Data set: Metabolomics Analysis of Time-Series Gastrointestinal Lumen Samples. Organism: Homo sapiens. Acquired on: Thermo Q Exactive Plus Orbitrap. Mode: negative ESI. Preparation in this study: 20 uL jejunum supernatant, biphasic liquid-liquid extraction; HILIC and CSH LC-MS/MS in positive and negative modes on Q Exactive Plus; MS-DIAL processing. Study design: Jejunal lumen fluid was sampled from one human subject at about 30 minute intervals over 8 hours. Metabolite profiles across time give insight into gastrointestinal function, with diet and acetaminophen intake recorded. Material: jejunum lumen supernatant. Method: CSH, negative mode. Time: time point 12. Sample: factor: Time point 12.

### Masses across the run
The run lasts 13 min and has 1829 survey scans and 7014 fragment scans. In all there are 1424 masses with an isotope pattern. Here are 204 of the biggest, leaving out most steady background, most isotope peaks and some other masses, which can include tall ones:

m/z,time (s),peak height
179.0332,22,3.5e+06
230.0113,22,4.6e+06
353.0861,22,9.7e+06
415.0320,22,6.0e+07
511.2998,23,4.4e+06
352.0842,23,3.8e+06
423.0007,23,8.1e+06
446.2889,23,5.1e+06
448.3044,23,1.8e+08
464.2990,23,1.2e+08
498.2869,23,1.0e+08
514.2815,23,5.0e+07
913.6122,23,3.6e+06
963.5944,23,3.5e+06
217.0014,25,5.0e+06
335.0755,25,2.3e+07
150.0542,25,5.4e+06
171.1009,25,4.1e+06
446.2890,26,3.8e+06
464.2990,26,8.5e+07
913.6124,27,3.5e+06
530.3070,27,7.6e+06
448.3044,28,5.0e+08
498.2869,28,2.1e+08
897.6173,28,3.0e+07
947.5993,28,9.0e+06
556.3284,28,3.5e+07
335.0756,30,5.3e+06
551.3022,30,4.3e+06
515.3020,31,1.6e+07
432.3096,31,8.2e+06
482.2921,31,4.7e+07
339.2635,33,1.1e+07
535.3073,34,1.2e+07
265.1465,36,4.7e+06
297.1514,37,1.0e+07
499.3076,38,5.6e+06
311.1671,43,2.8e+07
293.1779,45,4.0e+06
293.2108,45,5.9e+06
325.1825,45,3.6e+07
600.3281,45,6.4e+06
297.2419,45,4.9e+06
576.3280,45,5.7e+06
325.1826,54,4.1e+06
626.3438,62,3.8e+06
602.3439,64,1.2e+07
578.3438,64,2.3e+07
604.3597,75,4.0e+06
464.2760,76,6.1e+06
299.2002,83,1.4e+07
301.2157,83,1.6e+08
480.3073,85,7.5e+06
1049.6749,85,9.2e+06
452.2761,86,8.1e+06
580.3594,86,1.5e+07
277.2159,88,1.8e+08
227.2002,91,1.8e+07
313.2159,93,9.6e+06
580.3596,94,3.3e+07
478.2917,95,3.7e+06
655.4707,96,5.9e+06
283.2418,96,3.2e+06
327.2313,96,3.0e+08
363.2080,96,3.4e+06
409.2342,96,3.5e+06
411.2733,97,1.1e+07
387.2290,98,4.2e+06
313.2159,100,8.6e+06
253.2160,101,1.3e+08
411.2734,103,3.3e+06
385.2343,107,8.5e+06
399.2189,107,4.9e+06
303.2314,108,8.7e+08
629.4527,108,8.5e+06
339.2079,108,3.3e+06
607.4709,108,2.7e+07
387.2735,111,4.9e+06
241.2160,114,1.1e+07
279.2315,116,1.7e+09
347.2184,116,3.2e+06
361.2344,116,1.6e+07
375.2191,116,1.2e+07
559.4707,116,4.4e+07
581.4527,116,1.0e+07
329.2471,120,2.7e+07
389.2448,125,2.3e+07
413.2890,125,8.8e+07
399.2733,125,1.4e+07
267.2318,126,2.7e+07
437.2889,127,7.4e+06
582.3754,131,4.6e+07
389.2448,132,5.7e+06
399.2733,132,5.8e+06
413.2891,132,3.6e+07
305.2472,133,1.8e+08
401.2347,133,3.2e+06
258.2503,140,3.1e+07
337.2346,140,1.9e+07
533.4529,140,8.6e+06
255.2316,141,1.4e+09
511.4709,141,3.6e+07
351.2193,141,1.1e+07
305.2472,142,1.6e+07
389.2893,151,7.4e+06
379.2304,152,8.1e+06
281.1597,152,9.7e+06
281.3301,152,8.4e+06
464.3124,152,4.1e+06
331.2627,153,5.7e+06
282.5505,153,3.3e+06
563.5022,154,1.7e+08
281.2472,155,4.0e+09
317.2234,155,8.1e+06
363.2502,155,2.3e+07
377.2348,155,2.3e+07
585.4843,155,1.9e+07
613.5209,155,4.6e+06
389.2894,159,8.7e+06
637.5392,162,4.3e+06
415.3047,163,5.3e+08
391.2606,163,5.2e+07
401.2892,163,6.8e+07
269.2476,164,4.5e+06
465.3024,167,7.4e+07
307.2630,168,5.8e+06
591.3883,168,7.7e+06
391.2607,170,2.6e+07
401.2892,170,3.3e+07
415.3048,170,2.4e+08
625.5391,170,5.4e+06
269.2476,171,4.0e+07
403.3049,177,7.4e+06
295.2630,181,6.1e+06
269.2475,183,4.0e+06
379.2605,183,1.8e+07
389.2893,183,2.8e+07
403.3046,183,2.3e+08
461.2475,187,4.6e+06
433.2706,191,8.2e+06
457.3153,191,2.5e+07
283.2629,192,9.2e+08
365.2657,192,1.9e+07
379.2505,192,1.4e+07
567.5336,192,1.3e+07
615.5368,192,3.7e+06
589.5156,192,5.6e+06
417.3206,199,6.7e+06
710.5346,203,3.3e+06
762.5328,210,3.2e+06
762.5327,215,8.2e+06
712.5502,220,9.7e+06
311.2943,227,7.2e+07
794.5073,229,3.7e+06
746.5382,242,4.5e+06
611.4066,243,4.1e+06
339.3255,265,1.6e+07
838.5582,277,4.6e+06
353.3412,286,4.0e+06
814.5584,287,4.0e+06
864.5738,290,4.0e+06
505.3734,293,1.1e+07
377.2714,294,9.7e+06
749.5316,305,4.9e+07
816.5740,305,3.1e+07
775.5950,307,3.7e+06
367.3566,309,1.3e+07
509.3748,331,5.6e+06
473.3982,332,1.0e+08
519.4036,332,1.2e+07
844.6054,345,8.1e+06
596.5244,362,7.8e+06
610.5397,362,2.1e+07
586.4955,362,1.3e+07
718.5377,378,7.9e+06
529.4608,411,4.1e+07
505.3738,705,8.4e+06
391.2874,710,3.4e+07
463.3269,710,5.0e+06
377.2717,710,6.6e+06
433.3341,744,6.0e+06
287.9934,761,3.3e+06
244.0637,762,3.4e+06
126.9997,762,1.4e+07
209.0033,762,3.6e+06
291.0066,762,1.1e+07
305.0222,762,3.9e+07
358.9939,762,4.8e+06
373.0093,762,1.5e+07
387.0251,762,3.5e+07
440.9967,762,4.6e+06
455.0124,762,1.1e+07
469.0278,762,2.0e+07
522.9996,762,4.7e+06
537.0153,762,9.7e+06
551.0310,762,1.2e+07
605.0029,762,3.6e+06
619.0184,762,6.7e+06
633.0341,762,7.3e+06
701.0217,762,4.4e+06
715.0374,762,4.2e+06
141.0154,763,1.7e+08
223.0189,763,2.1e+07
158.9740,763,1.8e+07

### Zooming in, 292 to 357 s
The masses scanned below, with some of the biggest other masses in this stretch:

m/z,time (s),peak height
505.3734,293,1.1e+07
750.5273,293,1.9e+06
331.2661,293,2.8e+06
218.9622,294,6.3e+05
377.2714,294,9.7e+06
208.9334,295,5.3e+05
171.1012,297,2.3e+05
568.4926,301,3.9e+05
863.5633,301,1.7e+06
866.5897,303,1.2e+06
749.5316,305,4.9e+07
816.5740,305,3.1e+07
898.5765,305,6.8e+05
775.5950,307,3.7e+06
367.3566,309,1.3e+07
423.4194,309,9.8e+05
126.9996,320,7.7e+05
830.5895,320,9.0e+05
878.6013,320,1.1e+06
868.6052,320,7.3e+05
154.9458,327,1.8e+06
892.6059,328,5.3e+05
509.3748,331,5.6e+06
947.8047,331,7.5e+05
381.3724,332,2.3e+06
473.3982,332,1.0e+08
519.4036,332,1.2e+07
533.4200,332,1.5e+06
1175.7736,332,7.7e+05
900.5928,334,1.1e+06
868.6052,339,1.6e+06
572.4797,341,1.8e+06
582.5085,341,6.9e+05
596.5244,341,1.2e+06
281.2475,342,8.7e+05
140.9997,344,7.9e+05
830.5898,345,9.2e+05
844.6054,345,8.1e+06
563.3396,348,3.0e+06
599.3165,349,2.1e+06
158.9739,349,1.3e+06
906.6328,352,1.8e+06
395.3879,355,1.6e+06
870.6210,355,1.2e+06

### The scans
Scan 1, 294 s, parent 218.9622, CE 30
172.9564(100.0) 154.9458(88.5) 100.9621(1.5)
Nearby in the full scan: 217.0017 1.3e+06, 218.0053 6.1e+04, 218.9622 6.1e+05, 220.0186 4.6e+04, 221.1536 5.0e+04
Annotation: Reads as inorganic or metal-containing ion. This scan alone may not settle the call. Confidence 0.78.

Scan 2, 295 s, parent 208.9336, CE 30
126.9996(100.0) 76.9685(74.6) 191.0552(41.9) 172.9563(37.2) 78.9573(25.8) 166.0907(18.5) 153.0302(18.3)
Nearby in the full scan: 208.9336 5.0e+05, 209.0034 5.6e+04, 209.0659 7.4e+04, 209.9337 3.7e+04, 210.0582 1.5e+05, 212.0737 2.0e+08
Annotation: Tentative composition C7H4Cl3O-. This scan alone may not settle the call.

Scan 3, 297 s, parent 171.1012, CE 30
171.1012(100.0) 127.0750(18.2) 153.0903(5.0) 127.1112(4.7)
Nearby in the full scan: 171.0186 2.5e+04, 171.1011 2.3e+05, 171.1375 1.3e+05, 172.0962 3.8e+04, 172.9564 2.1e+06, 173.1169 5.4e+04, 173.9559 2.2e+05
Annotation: Tentative composition C9H15O3-. Confidence 0.77.

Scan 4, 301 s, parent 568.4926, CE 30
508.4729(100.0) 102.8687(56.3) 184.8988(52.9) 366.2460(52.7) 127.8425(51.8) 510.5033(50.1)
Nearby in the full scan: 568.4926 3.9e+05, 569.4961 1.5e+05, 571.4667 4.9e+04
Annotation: Tentative composition C34H66NO5-. Some main peaks are unassigned, so the spectrum may be mixed.

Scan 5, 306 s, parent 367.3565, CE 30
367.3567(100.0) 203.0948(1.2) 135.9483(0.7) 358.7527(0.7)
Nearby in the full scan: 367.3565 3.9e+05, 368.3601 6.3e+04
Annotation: Tentative composition C24H47O2-. This scan alone may not settle the call.

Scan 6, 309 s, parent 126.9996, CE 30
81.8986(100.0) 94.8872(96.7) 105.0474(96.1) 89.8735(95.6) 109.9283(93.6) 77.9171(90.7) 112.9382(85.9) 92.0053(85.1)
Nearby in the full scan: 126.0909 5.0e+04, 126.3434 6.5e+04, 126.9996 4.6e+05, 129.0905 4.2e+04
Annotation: Reads as inorganic or metal-containing ion. Confidence 0.65.

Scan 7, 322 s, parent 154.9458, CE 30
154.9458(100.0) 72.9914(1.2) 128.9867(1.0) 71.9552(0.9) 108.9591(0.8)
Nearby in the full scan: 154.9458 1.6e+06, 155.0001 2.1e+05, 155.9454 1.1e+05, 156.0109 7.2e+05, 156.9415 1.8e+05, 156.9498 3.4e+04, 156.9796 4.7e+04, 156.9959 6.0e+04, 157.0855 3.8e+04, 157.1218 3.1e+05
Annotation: Reads as inorganic or metal-containing ion. Confidence 0.65.

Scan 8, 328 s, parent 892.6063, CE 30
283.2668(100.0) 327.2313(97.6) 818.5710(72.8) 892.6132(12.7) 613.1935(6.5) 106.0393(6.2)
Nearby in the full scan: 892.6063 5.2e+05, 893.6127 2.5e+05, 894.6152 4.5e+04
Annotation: The ion is C50H87NO10P-.

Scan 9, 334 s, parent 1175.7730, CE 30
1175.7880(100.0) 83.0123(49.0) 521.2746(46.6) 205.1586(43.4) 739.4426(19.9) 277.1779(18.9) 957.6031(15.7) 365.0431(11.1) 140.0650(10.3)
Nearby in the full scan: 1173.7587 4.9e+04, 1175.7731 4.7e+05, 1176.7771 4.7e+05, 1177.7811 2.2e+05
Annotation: The ion is C73H107O12-. This scan alone may not settle the call.

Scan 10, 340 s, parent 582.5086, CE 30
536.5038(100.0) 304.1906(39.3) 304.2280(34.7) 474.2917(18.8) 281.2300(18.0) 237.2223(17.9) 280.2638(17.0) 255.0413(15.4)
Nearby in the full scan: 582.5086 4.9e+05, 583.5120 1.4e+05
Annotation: Fragments: 536.5038 C34H66NO3-, 280.2638 C18H34NO-. The ion is C35H68NO5-.

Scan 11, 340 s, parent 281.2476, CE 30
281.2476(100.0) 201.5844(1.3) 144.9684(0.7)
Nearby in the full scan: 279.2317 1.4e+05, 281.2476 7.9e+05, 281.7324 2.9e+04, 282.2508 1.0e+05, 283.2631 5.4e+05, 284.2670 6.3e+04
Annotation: The ion is C18H33O2-. This scan alone may not settle the call.

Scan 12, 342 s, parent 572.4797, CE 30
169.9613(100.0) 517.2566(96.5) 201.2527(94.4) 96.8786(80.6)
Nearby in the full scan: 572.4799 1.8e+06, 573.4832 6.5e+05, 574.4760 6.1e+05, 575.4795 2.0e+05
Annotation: Appears at about the same time as scan 10, and together they fit one molecule, C34H67NO3, as [M+HCOO]- there and [M+Cl]- here. So this ion is probably C34H67ClNO3-.

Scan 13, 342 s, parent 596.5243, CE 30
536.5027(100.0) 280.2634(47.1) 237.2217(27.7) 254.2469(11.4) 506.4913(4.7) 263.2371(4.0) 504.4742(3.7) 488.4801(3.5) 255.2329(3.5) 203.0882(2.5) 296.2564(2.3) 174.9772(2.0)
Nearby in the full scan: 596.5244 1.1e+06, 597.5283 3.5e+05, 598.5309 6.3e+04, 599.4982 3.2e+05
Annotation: Elutes with scan 10, and together they fit one molecule, C34H67NO3, as [M+HCOO]- there and [M+CH3COO]- here. Lipid Cer 34:1;O2 (C34H67NO3, [M+CH3COO]-), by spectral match. (ceramide)

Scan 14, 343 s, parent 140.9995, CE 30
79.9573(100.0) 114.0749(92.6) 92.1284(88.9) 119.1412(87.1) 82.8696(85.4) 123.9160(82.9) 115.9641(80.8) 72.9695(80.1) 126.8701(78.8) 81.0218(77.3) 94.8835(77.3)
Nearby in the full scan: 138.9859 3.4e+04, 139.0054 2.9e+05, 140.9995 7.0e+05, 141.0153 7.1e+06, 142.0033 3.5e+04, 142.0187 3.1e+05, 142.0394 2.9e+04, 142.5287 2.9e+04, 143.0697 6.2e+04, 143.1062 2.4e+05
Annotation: Reads as inorganic or metal-containing ion. Confidence 0.65. The spectrum may be mixed.

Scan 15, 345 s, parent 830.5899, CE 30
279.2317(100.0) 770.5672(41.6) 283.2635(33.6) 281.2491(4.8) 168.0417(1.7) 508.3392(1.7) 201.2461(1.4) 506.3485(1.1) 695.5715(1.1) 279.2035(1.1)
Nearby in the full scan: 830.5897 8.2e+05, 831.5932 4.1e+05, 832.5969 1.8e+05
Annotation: Fragment formulas: 770.5672 C43H81NO8P-, 283.2635 C18H35O2-, 279.2317 C18H31O2-. Level 3: PC 18:0_18:2 | C44H84NO8P | [M+HCOO]-. Double-bond positions are not determined.

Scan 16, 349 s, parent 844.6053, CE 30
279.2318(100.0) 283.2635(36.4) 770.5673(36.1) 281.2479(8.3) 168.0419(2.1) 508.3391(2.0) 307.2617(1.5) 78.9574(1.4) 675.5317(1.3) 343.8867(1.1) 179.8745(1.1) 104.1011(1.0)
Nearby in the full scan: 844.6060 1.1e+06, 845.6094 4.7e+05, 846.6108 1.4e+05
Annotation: Appears at about the same time as scan 15, and the two masses fit one molecule, C44H84NO8P, as [M+HCOO]- there and [M+CH3COO]- here. Fragments: 770.5673 C43H81NO8P-, 283.2635 C18H35O2-, 281.2479 C18H33O2-, 279.2318 C18H31O2-. PC 18:0_18:2, C44H84NO8P, [M+CH3COO]-; phosphatidylcholine by its class-specific fragments. Chain lengths come from the fragments; sn-positions and double-bond positions are open.

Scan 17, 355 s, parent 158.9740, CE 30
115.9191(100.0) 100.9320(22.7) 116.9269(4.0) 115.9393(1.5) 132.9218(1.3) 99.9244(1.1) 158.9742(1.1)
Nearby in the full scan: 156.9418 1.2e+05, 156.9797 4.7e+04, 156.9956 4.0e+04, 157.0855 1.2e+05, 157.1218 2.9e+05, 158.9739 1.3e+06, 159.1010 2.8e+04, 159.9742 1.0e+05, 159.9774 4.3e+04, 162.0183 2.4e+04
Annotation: Reads as inorganic or metal-containing ion. Confidence 0.80.

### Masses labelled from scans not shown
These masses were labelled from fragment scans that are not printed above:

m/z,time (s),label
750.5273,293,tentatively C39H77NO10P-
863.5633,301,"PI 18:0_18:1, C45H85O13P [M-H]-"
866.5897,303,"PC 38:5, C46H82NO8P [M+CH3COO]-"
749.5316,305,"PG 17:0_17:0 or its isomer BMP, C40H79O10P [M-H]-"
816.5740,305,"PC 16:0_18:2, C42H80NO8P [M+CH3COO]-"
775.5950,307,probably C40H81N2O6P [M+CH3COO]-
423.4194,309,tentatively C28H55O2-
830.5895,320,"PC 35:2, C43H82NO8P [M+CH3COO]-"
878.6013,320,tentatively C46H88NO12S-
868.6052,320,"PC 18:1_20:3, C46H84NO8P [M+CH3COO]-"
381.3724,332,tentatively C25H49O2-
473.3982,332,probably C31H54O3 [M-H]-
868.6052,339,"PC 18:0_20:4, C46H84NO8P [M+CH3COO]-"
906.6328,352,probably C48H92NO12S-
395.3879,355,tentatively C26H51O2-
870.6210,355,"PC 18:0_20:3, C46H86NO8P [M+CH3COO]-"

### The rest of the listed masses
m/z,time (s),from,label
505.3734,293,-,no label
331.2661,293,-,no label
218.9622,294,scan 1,probably an inorganic or metal-containing ion
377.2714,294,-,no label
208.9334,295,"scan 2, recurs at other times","tentatively C7H4Cl3O- (perhaps background, or a peak's tail)"
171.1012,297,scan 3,tentatively C9H15O3-
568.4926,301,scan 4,tentatively C34H66NO5- (the spectrum may be mixed)
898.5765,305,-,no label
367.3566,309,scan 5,tentatively C24H47O2-
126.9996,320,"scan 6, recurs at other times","probably an inorganic or metal-containing ion (perhaps background, or a peak's tail)"
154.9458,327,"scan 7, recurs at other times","probably an inorganic or metal-containing ion (perhaps background, or a peak's tail)"
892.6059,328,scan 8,probably C50H87NO10P-
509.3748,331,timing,probably [M+Cl]- of the molecule that gives 473.3982 (C31H54O3)
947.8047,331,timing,probably [2M-H]- of the molecule that gives 473.3982 (C31H54O3)
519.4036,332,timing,probably [M+HCOO]- of the molecule that gives 473.3982 (C31H54O3)
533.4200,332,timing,probably [M+CH3COO]- of the molecule that gives 473.3982 (C31H54O3)
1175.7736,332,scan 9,probably C73H107O12-
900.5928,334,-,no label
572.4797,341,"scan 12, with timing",probably [M+Cl]- of the molecule that gives 596.5244 (putatively Cer 34:1;O2)
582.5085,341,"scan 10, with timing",probably [M+HCOO]- of the molecule that gives 596.5244 (putatively Cer 34:1;O2)
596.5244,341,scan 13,"putatively Cer 34:1;O2, C34H67NO3 [M+CH3COO]-"
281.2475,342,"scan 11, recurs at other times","probably C18H33O2- (perhaps background, or a peak's tail)"
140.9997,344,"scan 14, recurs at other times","probably an inorganic or metal-containing ion (perhaps background, or a peak's tail)"
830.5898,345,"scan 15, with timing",probably [M+HCOO]- of the molecule that gives 844.6054 (PC 18:0_18:2)
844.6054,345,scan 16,"PC 18:0_18:2, C44H84NO8P [M+CH3COO]-"
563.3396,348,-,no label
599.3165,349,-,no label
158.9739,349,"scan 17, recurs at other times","probably an inorganic or metal-containing ion (perhaps background, or a peak's tail)"

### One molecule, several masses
- At 332 s, 5 masses probably come from one molecule, C31H54O3: 473.3982 [M-H]-, 519.4036 [M+HCOO]-, 533.4200 [M+CH3COO]-, 509.3748 [M+Cl]- and 947.8047 [2M-H]-.
- At 341 s, 3 masses probably come from one molecule, putatively Cer 34:1;O2 (C34H67NO3): 596.5244 [M+CH3COO]-, 582.5085 [M+HCOO]- and 572.4797 [M+Cl]-.
- At 345 s, 2 masses probably come from one molecule, PC 18:0_18:2 (C44H84NO8P): 844.6054 [M+CH3COO]- and 830.5898 [M+HCOO]-.